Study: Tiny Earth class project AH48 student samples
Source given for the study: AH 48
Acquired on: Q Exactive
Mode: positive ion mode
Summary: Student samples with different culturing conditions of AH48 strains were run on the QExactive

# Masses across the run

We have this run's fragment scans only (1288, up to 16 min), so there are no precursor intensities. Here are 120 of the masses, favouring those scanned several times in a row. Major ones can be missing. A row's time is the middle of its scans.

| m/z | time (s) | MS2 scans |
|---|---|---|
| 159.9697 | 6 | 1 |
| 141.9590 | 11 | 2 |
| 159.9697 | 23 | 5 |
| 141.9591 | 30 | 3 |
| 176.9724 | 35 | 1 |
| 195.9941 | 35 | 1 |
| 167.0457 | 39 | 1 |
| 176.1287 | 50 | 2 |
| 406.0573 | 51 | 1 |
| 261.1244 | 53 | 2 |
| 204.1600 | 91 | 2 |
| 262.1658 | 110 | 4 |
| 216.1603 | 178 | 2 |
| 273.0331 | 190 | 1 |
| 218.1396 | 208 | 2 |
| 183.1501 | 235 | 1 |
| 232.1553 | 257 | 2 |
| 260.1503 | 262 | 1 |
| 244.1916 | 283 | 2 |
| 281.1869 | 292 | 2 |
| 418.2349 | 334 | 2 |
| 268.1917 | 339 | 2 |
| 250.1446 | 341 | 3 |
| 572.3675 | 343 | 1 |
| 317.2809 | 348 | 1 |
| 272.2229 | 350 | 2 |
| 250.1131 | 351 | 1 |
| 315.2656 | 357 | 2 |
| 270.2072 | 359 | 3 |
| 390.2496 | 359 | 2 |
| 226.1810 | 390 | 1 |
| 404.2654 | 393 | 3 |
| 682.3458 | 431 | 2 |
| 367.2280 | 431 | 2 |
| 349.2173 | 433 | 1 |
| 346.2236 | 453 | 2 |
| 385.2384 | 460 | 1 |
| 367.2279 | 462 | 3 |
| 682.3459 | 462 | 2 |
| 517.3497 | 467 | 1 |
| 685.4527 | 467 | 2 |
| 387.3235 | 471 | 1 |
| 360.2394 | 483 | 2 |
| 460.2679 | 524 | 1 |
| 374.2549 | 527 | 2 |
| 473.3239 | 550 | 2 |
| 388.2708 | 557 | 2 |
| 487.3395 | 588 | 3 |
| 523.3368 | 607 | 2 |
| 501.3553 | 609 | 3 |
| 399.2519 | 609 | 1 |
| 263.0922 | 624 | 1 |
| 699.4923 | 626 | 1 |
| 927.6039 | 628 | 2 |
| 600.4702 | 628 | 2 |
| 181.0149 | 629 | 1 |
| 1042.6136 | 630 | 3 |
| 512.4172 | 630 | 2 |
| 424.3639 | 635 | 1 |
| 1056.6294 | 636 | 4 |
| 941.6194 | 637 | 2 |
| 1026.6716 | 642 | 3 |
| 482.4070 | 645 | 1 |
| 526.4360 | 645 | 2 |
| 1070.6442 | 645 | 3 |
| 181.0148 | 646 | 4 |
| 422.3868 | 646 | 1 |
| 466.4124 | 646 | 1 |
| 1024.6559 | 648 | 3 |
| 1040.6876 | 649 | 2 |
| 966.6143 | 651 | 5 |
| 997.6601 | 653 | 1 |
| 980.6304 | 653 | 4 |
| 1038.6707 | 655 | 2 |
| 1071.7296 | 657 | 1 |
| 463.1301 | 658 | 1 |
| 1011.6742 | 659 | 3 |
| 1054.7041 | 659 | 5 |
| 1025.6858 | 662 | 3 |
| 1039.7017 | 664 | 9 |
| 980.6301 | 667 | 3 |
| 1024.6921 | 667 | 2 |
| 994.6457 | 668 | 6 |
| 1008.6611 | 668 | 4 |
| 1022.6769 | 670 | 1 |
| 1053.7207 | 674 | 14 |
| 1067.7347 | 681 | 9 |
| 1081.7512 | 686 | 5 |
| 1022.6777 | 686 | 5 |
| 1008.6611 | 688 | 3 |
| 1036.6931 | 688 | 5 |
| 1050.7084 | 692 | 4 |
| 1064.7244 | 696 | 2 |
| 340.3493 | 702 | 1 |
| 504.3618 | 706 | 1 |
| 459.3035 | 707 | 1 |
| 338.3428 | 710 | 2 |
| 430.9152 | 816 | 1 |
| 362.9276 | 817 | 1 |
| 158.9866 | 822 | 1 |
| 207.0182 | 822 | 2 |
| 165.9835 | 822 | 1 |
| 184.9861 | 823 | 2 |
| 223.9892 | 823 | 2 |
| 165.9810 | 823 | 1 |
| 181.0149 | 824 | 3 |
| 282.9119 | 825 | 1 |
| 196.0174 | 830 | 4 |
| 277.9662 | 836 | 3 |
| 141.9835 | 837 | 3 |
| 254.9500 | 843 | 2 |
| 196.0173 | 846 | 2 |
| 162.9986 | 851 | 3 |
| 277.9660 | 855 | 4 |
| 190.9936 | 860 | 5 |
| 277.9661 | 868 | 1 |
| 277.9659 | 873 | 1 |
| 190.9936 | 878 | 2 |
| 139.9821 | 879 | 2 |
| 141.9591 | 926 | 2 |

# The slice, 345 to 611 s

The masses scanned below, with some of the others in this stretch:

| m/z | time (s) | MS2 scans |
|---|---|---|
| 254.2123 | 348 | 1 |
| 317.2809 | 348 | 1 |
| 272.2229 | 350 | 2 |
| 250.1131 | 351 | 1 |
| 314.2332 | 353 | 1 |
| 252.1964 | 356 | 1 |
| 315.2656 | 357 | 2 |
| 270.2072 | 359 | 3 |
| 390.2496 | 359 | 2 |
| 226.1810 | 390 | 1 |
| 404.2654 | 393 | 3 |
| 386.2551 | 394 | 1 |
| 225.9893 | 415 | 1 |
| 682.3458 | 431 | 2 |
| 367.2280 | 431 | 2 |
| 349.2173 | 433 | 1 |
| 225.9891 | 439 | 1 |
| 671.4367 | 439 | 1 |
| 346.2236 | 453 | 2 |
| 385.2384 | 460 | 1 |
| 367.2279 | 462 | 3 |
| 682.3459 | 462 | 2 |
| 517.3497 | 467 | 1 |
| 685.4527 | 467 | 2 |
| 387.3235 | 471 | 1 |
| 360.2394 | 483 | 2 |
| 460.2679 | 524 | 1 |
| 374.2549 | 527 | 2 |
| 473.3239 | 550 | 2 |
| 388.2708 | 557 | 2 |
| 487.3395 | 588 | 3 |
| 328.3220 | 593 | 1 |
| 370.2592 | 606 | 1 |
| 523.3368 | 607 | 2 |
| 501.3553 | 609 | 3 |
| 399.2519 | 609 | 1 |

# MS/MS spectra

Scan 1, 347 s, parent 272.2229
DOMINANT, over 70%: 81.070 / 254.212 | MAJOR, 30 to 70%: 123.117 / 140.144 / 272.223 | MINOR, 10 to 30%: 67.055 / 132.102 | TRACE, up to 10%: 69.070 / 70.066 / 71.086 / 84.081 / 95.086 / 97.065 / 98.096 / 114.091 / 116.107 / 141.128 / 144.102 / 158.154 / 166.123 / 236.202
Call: Composition C15H30NO3+; not identified further.
Peak formulas, by exact mass:
- 67.055 = C5H7+
- 69.070 = C5H9+
- 70.066 = C4H8N+
- 81.070 = C6H9+
- 116.107 = C6H14NO+
- 123.117 = C9H15+
- 132.102 = C6H14NO2+
- 140.144 = C9H18N+
- 158.154 = C9H20NO+
- 236.202 = C15H26NO+ (loss of 2 H2O)
- 254.212 = C15H28NO2+ (loss of H2O)
- 272.223 = C15H30NO3+ precursor

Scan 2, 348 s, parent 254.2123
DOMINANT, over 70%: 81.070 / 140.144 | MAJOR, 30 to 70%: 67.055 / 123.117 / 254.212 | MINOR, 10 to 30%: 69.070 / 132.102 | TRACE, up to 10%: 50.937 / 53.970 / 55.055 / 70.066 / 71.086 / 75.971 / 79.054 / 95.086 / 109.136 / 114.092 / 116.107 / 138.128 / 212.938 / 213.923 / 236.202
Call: Composition C15H28NO2+; not identified further.
Peak formulas, by exact mass:
- 55.055 = C4H7+
- 67.055 = C5H7+
- 69.070 = C5H9+
- 70.066 = C4H8N+
- 81.070 = C6H9+
- 95.086 = C7H11+
- 123.117 = C9H15+
- 132.102 = C6H14NO2+
- 140.144 = C9H18N+
- 236.202 = C15H26NO+ (loss of H2O)
- 254.212 = C15H28NO2+ precursor

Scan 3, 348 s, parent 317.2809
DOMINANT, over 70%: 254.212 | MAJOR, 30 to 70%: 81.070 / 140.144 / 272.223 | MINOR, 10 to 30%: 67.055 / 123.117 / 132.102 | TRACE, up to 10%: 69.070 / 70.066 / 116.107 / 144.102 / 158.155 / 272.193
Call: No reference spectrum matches. Candidate ion formulas, none certain: C17H37N2O3+ 0.86. Top candidate: [M+H]+ of C17H36N2O3. Under C17H37N2O3+: peaks explained: 272.223 C15H30NO3+, 254.212 C15H28NO2+, 140.144 C9H18N+, 132.102 C6H14NO2+, 123.117 C9H15+, 81.070 C6H9+, 69.070 C5H9+, 67.055 C5H7+. Mass differences fit C2H7N to 272.223.

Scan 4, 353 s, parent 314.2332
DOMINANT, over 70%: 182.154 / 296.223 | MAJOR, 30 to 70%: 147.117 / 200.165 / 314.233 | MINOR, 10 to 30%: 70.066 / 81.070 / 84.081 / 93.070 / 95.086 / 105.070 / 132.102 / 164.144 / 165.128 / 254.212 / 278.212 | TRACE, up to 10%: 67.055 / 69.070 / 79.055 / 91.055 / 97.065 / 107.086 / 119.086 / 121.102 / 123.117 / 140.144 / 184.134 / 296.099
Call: Composition C17H32NO4+; not identified further.
Peak formulas, by exact mass:
- 67.055 = C5H7+
- 69.070 = C5H9+
- 70.066 = C4H8N+
- 79.055 = C6H7+
- 81.070 = C6H9+
- 84.081 = C5H10N+
- 91.055 = C7H7+
- 93.070 = C7H9+
- 95.086 = C7H11+
- 97.065 = C6H9O+
- 105.070 = C8H9+
- 107.086 = C8H11+
- 119.086 = C9H11+
- 121.102 = C9H13+
- 123.117 = C9H15+
- 132.102 = C6H14NO2+
- 140.144 = C9H18N+
- 147.117 = C11H15+
- 164.144 = C11H18N+
- 165.128 = C11H17O+
- 182.154 = C11H20NO+
- 184.134 = C10H18NO2+
- 200.165 = C11H22NO2+
- 254.212 = C15H28NO2+ (loss of C2H4O2)
- 278.212 = C17H28NO2+ (loss of 2 H2O)
- 296.223 = C17H30NO3+ (loss of H2O)
- 314.233 = C17H32NO4+ precursor

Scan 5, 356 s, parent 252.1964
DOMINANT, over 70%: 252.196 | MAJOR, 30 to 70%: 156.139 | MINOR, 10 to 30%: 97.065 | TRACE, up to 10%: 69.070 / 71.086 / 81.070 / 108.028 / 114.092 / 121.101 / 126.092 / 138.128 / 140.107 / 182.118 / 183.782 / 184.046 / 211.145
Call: Composition C15H26NO2+; not identified further.
Peak formulas, by exact mass:
- 69.070 = C5H9+
- 71.086 = C5H11+
- 81.070 = C6H9+
- 97.065 = C6H9O+
- 114.092 = C6H12NO+
- 121.101 = C9H13+
- 126.092 = C7H12NO+
- 138.128 = C9H16N+
- 140.107 = C8H14NO+
- 156.139 = C9H18NO+ (loss of C6H8O)
- 182.118 = C10H16NO2+ (loss of C5H10)
- 252.196 = C15H26NO2+ precursor

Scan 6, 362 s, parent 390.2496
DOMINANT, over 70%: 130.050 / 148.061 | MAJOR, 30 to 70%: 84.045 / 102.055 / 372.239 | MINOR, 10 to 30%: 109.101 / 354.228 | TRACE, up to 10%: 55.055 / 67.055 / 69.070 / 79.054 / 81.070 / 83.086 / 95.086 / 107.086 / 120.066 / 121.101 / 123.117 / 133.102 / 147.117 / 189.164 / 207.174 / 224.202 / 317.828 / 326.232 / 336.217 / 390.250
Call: C19H36NO7+; most likely C19H35NO7 as [M+H]+. No structure assigned. Class: Carboxylic acids and derivatives.
Peak formulas, by exact mass:
- 67.055 = C5H7+
- 81.070 = C6H9+
- 84.045 = C4H6NO+
- 95.086 = C7H11+
- 102.055 = C4H8NO2+
- 107.086 = C8H11+
- 109.101 = C8H13+
- 130.050 = C5H8NO3+
- 133.102 = C10H13+
- 148.061 = C5H10NO4+
- 189.164 = C14H21+
- 207.174 = C14H23O+
- 336.217 = C19H30NO4+ (loss of 3 H2O)
- 354.228 = C19H32NO5+ (loss of 2 H2O)
- 372.239 = C19H34NO6+ (loss of H2O)
- 390.250 = C19H36NO7+ precursor
Possible structures for C19H35NO7 [M+H]+ (probability):
- CC(O)CCCCCCCCCC(O)CC(=O)NC(CCC(=O)O)C(=O)O (in silico) (0.08)
- CCCC(O)CCCCCCCC(O)CC(=O)NC(CCC(=O)O)C(=O)O (in silico) (0.06)
- none of these (0.86)

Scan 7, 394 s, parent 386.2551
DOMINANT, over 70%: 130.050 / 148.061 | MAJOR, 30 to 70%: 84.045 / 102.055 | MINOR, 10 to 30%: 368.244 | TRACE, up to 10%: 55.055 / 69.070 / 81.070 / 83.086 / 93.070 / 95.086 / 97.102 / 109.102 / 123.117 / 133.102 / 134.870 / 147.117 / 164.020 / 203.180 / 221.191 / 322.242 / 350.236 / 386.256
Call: Composition C20H36NO6+; not identified further. Class: Carboxylic acids and derivatives.
Peak formulas, by exact mass:
- 81.070 = C6H9+
- 84.045 = C4H6NO+
- 95.086 = C7H11+
- 102.055 = C4H8NO2+
- 109.102 = C8H13+
- 130.050 = C5H8NO3+
- 148.061 = C5H10NO4+
- 221.191 = C15H25O+
- 368.244 = C20H34NO5+ (loss of H2O)
- 386.256 = C20H36NO6+ precursor

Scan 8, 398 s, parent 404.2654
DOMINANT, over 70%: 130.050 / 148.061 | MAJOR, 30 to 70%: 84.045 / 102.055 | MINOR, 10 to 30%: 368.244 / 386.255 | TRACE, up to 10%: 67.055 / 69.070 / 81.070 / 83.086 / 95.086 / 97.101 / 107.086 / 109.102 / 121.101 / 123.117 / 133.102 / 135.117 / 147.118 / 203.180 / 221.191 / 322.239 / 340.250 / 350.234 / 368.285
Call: C20H38NO7+; most likely C20H37NO7 as [M+H]+. No structure assigned. Class: Carboxylic acids and derivatives.
Peak formulas, by exact mass:
- 81.070 = C6H9+
- 84.045 = C4H6NO+
- 95.086 = C7H11+
- 102.055 = C4H8NO2+
- 109.102 = C8H13+
- 121.101 = C9H13+
- 130.050 = C5H8NO3+
- 133.102 = C10H13+
- 148.061 = C5H10NO4+
- 203.180 = C15H23+
- 221.191 = C15H25O+
- 350.234 = C20H32NO4+ (loss of 3 H2O)
- 368.244 = C20H34NO5+ (loss of 2 H2O)
- 386.255 = C20H36NO6+ (loss of H2O)
Possible structures for C20H37NO7 [M+H]+ (probability):
- O=C(O)CCC(NC(=O)CC(O)CCCCCCCCCCCCO)C(=O)O (in silico) (0.05)
- CCCC(O)CCCCCCCCC(O)CC(=O)NC(CCC(=O)O)C(=O)O (in silico) (0.04)
- 2-(14,15-dihydroxypentadecanoylamino)pentanedioic acid, O=C(O)CCC(NC(=O)CCCCCCCCCCCCC(O)CO)C(=O)O (0.04)
- none of these (0.87)

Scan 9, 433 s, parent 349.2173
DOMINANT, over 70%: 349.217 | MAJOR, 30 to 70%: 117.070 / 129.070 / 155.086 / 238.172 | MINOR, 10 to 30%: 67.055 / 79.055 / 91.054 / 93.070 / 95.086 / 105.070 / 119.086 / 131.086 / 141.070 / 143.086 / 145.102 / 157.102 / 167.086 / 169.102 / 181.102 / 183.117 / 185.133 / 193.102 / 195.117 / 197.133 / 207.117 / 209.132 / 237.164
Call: Composition C24H29O2+; not identified further.
Peak formulas, by exact mass:
- 67.055 = C5H7+
- 79.055 = C6H7+
- 91.054 = C7H7+
- 93.070 = C7H9+
- 95.086 = C7H11+
- 105.070 = C8H9+
- 117.070 = C9H9+
- 119.086 = C9H11+
- 129.070 = C10H9+
- 131.086 = C10H11+
- 141.070 = C11H9+
- 143.086 = C11H11+
- 145.102 = C11H13+
- 155.086 = C12H11+
- 157.102 = C12H13+
- 167.086 = C13H11+
- 169.102 = C13H13+
- 181.102 = C14H13+
- 183.117 = C14H15+
- 185.133 = C14H17+
- 193.102 = C15H13+
- 195.117 = C15H15+
- 197.133 = C15H17+
- 207.117 = C16H15+
- 237.164 = C18H21+
- 238.172 = C18H22+•
- 349.217 = C24H29O2+ precursor

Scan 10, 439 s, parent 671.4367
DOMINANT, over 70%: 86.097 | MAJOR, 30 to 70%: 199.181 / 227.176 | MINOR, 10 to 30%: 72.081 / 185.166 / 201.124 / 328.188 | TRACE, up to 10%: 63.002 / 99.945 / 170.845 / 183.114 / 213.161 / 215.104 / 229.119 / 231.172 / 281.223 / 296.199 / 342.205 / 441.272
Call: C32H59N6O9+; most likely C32H58N6O9 as [M+H]+. No structure assigned. Class: Polypeptides.
Peak formulas, by exact mass:
- 72.081 = C4H10N+
- 86.097 = C5H12N+
- 183.114 = C9H15N2O2+
- 185.166 = C10H21N2O+
- 199.181 = C11H23N2O+
- 201.124 = C9H17N2O3+
- 213.161 = C11H21N2O2+
- 227.176 = C12H23N2O2+
- 231.172 = C11H23N2O3+
- 281.223 = C16H29N2O2+
- 328.188 = C15H26N3O5+
- 441.272 = C21H37N4O6+

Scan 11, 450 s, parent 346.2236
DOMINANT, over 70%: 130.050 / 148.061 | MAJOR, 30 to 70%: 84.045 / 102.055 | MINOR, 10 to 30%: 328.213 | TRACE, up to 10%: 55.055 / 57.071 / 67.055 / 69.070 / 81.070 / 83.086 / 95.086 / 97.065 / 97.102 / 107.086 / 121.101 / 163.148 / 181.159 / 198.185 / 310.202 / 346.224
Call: C17H32NO6+; most likely C17H31NO6 as [M+H]+. No structure assigned. Class: Carboxylic acids and derivatives.
Peak formulas, by exact mass:
- 69.070 = C5H9+
- 81.070 = C6H9+
- 83.086 = C6H11+
- 84.045 = C4H6NO+
- 97.102 = C7H13+
- 102.055 = C4H8NO2+
- 130.050 = C5H8NO3+
- 148.061 = C5H10NO4+
- 163.148 = C12H19+
- 181.159 = C12H21O+
- 198.185 = C12H24NO+
- 310.202 = C17H28NO4+ (loss of 2 H2O)
- 328.213 = C17H30NO5+ (loss of H2O)
- 346.224 = C17H32NO6+ precursor

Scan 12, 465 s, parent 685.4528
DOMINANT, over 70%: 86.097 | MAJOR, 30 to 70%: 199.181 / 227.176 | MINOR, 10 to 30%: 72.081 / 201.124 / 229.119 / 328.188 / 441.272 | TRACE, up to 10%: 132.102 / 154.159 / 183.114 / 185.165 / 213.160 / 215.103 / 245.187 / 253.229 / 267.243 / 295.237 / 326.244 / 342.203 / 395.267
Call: C33H61N6O9+; most likely C33H60N6O9 as [M+H]+. No structure assigned. Class: Carboxylic acids and derivatives.
Peak formulas, by exact mass:
- 72.081 = C4H10N+
- 86.097 = C5H12N+
- 183.114 = C9H15N2O2+
- 185.165 = C10H21N2O+
- 199.181 = C11H23N2O+
- 201.124 = C9H17N2O3+
- 215.103 = C9H15N2O4+
- 227.176 = C12H23N2O2+
- 229.119 = C10H17N2O4+
- 245.187 = C12H25N2O3+
- 328.188 = C15H26N3O5+
- 342.203 = C16H28N3O5+
- 441.272 = C21H37N4O6+

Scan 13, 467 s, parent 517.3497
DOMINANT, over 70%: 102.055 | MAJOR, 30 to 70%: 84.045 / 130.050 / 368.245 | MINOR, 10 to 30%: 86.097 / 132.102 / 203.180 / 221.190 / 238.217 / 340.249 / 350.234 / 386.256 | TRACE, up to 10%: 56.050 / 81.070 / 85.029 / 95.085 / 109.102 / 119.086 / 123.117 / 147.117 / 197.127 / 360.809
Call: C26H49N2O8+; most likely C26H48N2O8 as [M+H]+. No structure assigned. Class: Carboxylic acids and derivatives.
Peak formulas, by exact mass:
- 81.070 = C6H9+
- 84.045 = C4H6NO+
- 85.029 = C4H5O2+
- 86.097 = C5H12N+
- 95.085 = C7H11+
- 102.055 = C4H8NO2+
- 109.102 = C8H13+
- 123.117 = C9H15+
- 130.050 = C5H8NO3+
- 132.102 = C6H14NO2+
- 147.117 = C11H15+
- 203.180 = C15H23+
- 221.190 = C15H25O+
- 238.217 = C15H28NO+
- 340.249 = C19H34NO4+
- 368.245 = C20H34NO5+
- 386.256 = C20H36NO6+

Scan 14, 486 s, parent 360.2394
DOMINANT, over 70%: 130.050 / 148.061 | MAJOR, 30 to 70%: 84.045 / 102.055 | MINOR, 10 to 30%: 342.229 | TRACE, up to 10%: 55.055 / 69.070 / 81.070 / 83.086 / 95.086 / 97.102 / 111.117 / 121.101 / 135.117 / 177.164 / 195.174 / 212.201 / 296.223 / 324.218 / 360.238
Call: C18H34NO6+; most likely C18H33NO6 as [M+H]+. No structure assigned. Class: Carboxylic acids and derivatives.
Peak formulas, by exact mass:
- 69.070 = C5H9+
- 81.070 = C6H9+
- 83.086 = C6H11+
- 84.045 = C4H6NO+
- 95.086 = C7H11+
- 97.102 = C7H13+
- 102.055 = C4H8NO2+
- 121.101 = C9H13+
- 130.050 = C5H8NO3+
- 148.061 = C5H10NO4+
- 177.164 = C13H21+
- 195.174 = C13H23O+
- 324.218 = C18H30NO4+ (loss of 2 H2O)
- 342.229 = C18H32NO5+ (loss of H2O)
- 360.238 = C18H34NO6+ precursor
Possible structures for C18H33NO6 [M+H]+ (probability):
- 3-hydroxytridecanoyl glutamic acid, CCCCCCCCCCC(O)CC(=O)NC(CCC(=O)O)C(=O)O (in silico) (0.12)
- none of these (0.88)

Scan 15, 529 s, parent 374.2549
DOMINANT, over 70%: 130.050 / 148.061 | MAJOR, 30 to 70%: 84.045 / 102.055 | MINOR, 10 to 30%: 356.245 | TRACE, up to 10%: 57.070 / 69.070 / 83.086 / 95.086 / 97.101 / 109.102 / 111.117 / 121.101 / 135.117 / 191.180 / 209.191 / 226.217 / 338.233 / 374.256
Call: C19H36NO6+; most likely C19H35NO6 as [M+H]+. No structure assigned. Class: Carboxylic acids and derivatives.
Peak formulas, by exact mass:
- 69.070 = C5H9+
- 83.086 = C6H11+
- 84.045 = C4H6NO+
- 102.055 = C4H8NO2+
- 121.101 = C9H13+
- 130.050 = C5H8NO3+
- 148.061 = C5H10NO4+
- 209.191 = C14H25O+
- 356.245 = C19H34NO5+ (loss of H2O)
- 374.256 = C19H36NO6+ precursor
Possible structures for C19H35NO6 [M+H]+ (probability):
- 3-hydroxytetradecanoyl glutamic acid, CCCCCCCCCCCC(O)CC(=O)NC(CCC(=O)O)C(=O)O (in silico) (0.12)
- none of these (0.88)

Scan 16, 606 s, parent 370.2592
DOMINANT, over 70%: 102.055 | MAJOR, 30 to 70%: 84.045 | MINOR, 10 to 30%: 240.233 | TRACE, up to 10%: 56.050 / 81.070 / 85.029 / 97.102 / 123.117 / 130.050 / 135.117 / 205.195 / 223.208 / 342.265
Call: Composition C20H36NO5+; not identified further. Class: Carboxylic acids and derivatives.
Peak formulas, by exact mass:
- 84.045 = C4H6NO+
- 102.055 = C4H8NO2+
- 240.233 = C15H30NO+
- 342.265 = C19H36NO4+ (loss of CO)

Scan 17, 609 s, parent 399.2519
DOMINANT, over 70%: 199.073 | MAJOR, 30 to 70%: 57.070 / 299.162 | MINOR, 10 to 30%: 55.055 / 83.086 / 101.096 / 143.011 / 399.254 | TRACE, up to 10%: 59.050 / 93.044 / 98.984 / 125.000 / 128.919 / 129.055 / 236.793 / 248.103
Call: Composition C18H40O7P+; not identified further. Class: Organic phosphoric acids and derivatives.
Peak formulas, by exact mass:
- 55.055 = C4H7+
- 57.070 = C4H9+
- 59.050 = C3H7O+
- 83.086 = C6H11+
- 98.984 = H4O4P+
- 101.096 = C6H13O+
- 125.000 = C2H6O4P+
- 129.055 = C6H9O3+
- 143.011 = C2H8O5P+
- 199.073 = C6H16O5P+
- 299.162 = C12H28O6P+
- 399.254 = C18H40O7P+ precursor

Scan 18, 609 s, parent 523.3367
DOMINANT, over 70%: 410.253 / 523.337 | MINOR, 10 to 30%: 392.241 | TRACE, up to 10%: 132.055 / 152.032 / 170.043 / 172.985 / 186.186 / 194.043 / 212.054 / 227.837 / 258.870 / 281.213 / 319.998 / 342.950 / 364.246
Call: C26H48N2NaO7+; most likely C26H48N2O7 as [M+Na]+. No structure assigned. Class: Carboxylic acids and derivatives.
Peak formulas, by exact mass:
- 152.032 = C5H7NNaO3+
- 170.043 = C5H9NNaO4+
- 194.043 = C7H9NNaO4+
- 212.054 = C7H11NNaO5+
- 281.213 = C17H29O3+
- 364.246 = C19H35NNaO4+
- 392.241 = C20H35NNaO5+
- 410.253 = C20H37NNaO6+
- 523.337 = C26H48N2NaO7+ precursor

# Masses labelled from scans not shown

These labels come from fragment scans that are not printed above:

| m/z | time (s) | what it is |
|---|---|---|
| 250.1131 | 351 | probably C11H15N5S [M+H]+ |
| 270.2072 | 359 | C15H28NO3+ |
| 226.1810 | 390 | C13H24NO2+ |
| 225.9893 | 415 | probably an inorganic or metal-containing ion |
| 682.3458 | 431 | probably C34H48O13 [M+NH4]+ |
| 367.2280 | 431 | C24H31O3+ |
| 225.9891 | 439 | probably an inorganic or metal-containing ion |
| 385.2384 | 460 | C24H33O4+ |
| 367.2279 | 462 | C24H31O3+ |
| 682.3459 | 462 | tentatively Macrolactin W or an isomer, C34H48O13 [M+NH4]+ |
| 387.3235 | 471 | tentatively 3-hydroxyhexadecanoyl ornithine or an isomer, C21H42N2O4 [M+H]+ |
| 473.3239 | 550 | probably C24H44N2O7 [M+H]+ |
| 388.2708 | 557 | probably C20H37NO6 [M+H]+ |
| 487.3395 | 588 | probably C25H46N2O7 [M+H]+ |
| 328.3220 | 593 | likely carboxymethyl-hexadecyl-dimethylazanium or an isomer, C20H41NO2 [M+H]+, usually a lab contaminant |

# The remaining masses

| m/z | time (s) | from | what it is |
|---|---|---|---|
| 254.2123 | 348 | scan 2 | C15H28NO2+ |
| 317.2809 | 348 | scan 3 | unknown |
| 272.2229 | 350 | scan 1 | C15H30NO3+ |
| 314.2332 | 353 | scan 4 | C17H32NO4+ |
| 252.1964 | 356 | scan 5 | C15H26NO2+ |
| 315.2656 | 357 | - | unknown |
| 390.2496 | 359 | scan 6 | probably C19H35NO7 [M+H]+ |
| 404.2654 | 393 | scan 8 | probably C20H37NO7 [M+H]+ |
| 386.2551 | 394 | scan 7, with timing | probably [M+H-H2O]+ of the molecule that gives 404.2654 (C20H37NO7) |
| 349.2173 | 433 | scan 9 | C24H29O2+ |
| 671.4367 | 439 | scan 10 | probably C32H58N6O9 [M+H]+ |
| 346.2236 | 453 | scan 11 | probably C17H31NO6 [M+H]+ |
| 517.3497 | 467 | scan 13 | probably C26H48N2O8 [M+H]+ |
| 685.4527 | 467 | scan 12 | probably C33H60N6O9 [M+H]+ |
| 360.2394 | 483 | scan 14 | probably C18H33NO6 [M+H]+ |
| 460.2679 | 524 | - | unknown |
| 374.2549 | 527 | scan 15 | probably C19H35NO6 [M+H]+ |
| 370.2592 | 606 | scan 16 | C20H36NO5+ |
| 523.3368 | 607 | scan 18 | probably C26H48N2O7 [M+Na]+ |
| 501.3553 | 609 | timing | probably [M+H]+ of the molecule that gives 523.3368 (C26H48N2O7) |
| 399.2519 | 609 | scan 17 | C18H40O7P+ |

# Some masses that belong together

- At 393 s, 2 masses probably come from one molecule, C20H37NO7: 404.2654 [M+H]+ and 386.2551 [M+H-H2O]+.
- At 607 s, 2 masses probably come from one molecule, C26H48N2O7: 523.3368 [M+Na]+ and 501.3553 [M+H]+.